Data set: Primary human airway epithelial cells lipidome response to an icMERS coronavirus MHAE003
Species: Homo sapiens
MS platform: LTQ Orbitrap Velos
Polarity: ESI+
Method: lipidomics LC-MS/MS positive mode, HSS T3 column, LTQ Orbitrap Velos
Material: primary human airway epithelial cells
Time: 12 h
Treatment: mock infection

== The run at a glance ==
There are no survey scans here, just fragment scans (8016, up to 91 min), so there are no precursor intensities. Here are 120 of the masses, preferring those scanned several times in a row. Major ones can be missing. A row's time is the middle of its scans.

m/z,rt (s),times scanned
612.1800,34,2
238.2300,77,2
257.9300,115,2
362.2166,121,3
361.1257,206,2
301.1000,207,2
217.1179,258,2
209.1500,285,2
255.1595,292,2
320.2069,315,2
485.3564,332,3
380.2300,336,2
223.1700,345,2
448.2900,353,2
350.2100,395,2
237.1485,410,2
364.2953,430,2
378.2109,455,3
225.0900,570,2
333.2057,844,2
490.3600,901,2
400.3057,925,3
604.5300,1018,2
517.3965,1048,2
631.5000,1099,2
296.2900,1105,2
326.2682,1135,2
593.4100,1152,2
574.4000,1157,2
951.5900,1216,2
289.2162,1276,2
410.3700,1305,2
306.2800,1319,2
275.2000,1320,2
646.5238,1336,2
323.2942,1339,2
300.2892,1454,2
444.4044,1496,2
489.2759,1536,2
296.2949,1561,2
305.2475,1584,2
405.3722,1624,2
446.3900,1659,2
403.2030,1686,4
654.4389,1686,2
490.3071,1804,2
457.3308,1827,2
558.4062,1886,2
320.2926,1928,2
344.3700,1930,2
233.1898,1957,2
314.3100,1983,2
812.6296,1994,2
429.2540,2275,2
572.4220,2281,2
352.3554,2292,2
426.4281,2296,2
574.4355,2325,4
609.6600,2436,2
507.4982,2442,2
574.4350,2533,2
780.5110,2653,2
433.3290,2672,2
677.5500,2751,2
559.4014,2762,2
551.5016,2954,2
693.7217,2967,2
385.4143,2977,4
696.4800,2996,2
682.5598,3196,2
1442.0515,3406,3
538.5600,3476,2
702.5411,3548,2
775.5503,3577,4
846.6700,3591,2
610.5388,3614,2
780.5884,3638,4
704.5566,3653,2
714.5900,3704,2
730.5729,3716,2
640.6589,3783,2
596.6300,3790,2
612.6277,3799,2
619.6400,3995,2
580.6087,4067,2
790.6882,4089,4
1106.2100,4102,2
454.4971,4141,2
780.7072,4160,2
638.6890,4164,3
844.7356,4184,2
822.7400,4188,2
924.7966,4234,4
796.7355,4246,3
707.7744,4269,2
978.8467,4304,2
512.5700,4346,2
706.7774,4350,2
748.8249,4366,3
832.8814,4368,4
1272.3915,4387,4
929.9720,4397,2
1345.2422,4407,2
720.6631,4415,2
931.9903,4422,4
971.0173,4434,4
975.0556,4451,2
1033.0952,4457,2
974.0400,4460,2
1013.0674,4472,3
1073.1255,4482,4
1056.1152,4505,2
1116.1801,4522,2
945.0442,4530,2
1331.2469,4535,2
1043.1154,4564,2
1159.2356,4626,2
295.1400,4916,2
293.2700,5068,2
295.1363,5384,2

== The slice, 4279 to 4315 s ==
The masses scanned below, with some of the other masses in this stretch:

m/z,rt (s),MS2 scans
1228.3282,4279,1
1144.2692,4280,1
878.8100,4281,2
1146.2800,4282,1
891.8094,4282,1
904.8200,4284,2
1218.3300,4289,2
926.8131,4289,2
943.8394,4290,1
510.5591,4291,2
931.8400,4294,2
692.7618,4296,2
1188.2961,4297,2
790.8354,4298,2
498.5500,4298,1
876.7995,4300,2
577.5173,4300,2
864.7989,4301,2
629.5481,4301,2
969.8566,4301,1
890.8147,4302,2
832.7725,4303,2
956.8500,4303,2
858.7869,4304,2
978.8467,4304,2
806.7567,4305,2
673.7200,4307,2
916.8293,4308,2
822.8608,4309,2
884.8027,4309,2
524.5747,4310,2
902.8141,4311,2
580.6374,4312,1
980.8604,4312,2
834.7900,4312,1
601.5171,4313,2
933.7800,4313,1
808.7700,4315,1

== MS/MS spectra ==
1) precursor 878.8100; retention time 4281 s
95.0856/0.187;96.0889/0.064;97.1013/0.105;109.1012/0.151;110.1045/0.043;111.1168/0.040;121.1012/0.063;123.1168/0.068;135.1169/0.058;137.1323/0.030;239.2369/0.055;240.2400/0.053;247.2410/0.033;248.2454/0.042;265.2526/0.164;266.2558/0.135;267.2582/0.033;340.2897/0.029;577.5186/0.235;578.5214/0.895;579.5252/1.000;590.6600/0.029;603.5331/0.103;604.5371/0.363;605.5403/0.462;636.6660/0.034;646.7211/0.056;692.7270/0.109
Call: Low-mass fragments fit 135.1169 C10H15+, 123.1168 C9H15+, 121.1012 C9H13+, 109.1012 C8H13+, 97.1013 C7H13+, 95.0856 C7H11+.

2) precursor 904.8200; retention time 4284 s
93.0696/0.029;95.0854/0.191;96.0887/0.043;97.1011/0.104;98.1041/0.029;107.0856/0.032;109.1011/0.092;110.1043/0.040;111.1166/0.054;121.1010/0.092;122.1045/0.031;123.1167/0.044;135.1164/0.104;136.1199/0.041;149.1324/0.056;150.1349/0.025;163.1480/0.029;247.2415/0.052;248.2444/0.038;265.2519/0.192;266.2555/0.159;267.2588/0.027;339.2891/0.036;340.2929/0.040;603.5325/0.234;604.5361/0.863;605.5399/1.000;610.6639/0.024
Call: Tentative composition C57H108NO6+. What was isolated is the M+2 isotope of that ion.

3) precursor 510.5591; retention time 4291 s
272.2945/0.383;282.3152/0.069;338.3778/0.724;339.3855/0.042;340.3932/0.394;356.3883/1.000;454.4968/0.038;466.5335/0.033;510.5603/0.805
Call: Ion C34H72NO+, likely [M]+ of C34H72NO; structure open.
Assigned peaks:
  510.5603 precursor
  356.3883 C23H50NO+ (loss of C11H22)
  340.3932 C23H50N+ (loss of C11H22O)
  338.3778 C23H48N+ (loss of C11H24O)
  282.3152 C19H40N+
  272.2945 C17H38NO+
Structure candidates for C34H72NO [M]+, most likely first:
  CCCCCCCCCCCCCCCCC[N+](CCO)(CCCC)CCCCCCCCCCC (in silico) 14%
  none of these 86%

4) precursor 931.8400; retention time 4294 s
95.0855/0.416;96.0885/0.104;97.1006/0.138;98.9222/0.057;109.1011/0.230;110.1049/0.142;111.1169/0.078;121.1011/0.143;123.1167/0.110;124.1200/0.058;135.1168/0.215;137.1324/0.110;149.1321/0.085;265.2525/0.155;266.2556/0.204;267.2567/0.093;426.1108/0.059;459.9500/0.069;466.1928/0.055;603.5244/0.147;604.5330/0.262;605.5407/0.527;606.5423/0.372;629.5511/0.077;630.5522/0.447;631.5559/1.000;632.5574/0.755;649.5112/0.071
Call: Tentative composition C58H111N2O6+. This ion alone may not settle the call.
Assigned peaks:
  649.5112 C38H69N2O6+
  632.5574 C40H74NO4+
  631.5559 C40H73NO4+•
  629.5511 C41H73O4+
  606.5423 C38H72NO4+
  605.5407 C38H71NO4+•
  604.5330 C38H70NO4+
  603.5244 C38H69NO4+•
  265.2525 C18H33O+
  149.1321 C11H17+
  137.1324 C10H17+
  135.1168 C10H15+
  123.1167 C9H15+
  121.1011 C9H13+
  111.1169 C8H15+
  109.1011 C8H13+
  97.1006 C7H13+
  95.0855 C7H11+

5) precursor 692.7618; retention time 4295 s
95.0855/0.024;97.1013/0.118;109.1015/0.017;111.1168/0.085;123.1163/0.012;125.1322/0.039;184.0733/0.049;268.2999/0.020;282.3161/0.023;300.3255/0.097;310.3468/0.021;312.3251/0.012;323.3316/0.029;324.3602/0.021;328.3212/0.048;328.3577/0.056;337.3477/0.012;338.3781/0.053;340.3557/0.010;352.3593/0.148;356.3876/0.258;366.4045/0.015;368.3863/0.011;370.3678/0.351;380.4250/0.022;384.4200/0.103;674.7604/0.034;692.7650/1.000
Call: Likely inorganic or metal-containing ion. A better scan would help confirm this.

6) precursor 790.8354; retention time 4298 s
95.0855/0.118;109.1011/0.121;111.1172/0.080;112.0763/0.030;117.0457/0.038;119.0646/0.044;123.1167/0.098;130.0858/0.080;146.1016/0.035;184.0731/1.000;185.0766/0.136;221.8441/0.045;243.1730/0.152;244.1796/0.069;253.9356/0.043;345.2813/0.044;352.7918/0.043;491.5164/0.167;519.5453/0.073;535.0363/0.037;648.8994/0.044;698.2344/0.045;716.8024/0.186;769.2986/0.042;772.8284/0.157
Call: Losses from the precursor: H2O to 772.8284. Low-mass fragments fit 123.1167 C9H15+, 111.1172 C8H15+, 109.1011 C8H13+, 95.0855 C7H11+.

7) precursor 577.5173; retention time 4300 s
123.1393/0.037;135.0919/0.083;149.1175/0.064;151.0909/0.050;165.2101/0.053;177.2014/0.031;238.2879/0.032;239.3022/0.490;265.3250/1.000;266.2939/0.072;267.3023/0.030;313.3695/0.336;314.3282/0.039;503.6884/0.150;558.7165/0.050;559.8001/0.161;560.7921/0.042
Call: Composition C37H69O4+; not identified further. A better scan would help confirm this.

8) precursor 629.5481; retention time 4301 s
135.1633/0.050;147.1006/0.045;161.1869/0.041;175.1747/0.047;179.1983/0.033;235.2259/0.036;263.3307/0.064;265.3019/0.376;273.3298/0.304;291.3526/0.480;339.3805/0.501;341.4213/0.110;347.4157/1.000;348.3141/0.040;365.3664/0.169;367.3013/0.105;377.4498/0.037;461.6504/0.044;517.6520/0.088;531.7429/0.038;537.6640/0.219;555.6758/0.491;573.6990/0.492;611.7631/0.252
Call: Composition C41H73O4+; not identified further. A better scan would help confirm this.

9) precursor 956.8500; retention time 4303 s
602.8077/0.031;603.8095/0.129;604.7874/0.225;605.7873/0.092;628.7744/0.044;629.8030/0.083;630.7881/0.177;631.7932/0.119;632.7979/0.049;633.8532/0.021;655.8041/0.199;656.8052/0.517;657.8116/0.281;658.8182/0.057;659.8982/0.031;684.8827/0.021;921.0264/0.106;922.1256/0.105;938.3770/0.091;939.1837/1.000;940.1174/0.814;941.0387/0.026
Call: Tentative composition C61H112NO6+. What was isolated is the M+2 isotope of that ion.

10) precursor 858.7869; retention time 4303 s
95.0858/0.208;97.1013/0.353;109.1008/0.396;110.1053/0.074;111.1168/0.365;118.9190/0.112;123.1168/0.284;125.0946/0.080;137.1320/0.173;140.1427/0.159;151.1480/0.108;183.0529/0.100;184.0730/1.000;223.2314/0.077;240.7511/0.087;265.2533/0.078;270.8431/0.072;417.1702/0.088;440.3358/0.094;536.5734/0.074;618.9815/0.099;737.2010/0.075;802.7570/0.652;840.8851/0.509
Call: Low-mass fragments fit 151.1480 C11H19+, 140.1427 C9H18N+, 137.1320 C10H17+, 123.1168 C9H15+, 111.1168 C8H15+, 109.1008 C8H13+, 97.1013 C7H13+, 95.0858 C7H11+.

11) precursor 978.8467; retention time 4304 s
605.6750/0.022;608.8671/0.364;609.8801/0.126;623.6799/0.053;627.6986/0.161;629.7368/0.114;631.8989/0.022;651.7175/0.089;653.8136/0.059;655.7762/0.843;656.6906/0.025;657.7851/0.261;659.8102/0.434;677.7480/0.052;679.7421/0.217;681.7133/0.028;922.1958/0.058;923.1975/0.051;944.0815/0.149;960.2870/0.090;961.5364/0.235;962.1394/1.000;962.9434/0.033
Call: Tentative composition C63H112NO6+.

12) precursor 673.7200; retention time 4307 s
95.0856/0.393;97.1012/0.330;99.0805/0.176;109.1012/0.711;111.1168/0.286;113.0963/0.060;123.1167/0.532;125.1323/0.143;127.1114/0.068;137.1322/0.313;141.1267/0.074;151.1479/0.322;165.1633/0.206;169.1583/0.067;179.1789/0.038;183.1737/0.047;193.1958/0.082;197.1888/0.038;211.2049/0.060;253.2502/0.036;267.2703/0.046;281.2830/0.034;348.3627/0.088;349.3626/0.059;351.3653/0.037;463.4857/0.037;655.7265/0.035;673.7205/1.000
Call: Tentative formulas, best first: C47H93O+ 0.53. If right, neutral C47H92O, [M+H]+. If C47H93O+: assigned product ions: 463.4857 C32H63O+, 281.2830 C19H37O+, 211.2049 C14H27O+, 197.1888 C13H25O+, 193.1958 C14H25+, 183.1737 C12H23O+, 179.1789 C13H23+, 169.1583 C11H21O+, 165.1633 C12H21+, 151.1479 C11H19+, 141.1267 C9H17O+, 137.1322 C10H17+, 127.1114 C8H15O+, 125.1323 C9H17+, 123.1167 C9H15+, 113.0963 C7H13O+, 111.1168 C8H15+, 109.1012 C8H13+, 99.0805 C6H11O+, 97.1012 C7H13+, 95.0856 C7H11+.

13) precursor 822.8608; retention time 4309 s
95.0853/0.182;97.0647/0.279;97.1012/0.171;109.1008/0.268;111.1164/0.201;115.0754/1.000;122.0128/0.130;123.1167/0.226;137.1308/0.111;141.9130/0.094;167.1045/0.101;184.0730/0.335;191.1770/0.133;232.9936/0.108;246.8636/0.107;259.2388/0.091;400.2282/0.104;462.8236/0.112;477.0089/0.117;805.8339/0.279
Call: Losses from the precursor: NH3 to 805.8339. Low-mass fragments fit 123.1167 C9H15+, 111.1164 C8H15+, 109.1008 C8H13+, 97.1012 C7H13+, 95.0853 C7H11+.

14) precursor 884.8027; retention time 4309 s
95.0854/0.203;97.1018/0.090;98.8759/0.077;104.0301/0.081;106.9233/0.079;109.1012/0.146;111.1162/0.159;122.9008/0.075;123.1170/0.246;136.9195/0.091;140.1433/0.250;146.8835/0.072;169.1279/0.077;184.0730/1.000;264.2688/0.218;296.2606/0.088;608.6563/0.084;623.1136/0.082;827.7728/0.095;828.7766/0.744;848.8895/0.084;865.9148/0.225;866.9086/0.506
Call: Low-mass fragments fit 140.1433 C9H18N+, 123.1170 C9H15+, 111.1162 C8H15+, 109.1012 C8H13+, 97.1018 C7H13+, 95.0854 C7H11+.

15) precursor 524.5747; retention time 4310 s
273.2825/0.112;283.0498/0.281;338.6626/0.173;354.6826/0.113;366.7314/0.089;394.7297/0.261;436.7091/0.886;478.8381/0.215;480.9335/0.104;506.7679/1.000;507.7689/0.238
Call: Composition C35H74NO+; not identified further. A better scan would help confirm this.

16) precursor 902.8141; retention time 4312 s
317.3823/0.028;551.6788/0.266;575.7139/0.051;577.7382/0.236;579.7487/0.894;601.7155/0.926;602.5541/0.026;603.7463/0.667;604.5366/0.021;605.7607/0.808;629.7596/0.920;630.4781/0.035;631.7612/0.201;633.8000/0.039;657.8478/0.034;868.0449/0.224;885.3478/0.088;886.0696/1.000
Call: Tentative composition C57H108NO6+.

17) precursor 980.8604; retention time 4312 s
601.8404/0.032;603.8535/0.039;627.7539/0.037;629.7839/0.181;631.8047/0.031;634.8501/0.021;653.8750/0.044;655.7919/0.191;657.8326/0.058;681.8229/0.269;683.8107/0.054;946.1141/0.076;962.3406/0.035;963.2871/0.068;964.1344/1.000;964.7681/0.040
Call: Tentative composition C63H114NO6+. Much of the strong signal is not assigned to this ion.

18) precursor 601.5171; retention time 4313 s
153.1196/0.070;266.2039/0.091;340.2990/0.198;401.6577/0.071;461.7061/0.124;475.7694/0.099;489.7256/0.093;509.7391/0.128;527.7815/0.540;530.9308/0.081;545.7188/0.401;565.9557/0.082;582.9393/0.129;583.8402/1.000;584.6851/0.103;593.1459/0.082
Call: Tentative composition C39H69O4+. A better scan would help confirm this.

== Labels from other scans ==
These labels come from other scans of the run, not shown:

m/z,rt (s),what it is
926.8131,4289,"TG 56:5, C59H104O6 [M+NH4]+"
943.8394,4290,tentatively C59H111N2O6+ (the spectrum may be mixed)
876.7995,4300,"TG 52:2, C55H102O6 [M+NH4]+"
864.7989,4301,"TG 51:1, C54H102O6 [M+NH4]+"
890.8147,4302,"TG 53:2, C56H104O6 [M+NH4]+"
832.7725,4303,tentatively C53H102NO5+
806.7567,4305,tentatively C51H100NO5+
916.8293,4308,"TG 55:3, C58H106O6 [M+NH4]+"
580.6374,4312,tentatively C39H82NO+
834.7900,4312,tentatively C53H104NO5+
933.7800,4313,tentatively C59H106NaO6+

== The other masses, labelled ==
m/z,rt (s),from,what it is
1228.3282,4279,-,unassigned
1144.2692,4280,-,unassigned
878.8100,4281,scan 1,unassigned
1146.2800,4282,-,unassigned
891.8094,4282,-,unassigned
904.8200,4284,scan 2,perhaps an isotope peak of C57H108NO6+
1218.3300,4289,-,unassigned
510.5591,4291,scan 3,probably C34H72NO [M]+
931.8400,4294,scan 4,tentatively C58H111N2O6+
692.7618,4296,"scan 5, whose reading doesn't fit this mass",unassigned
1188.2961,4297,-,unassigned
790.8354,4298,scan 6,unassigned
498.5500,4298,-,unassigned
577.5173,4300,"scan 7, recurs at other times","probably C37H69O4+ (perhaps background, or a peak's tail)"
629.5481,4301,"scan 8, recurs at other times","probably C41H73O4+ (perhaps background, or a peak's tail)"
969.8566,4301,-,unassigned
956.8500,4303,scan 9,perhaps an isotope peak of C61H112NO6+
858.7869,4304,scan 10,unassigned
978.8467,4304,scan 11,tentatively C63H112NO6+
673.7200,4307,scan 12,unassigned
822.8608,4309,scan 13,unassigned
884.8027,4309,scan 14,unassigned
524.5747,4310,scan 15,probably C35H74NO+
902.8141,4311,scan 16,tentatively C57H108NO6+
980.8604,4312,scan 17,tentatively C63H114NO6+ (the spectrum may be mixed)
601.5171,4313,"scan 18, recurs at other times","tentatively C39H69O4+ (perhaps background, or a peak's tail)"
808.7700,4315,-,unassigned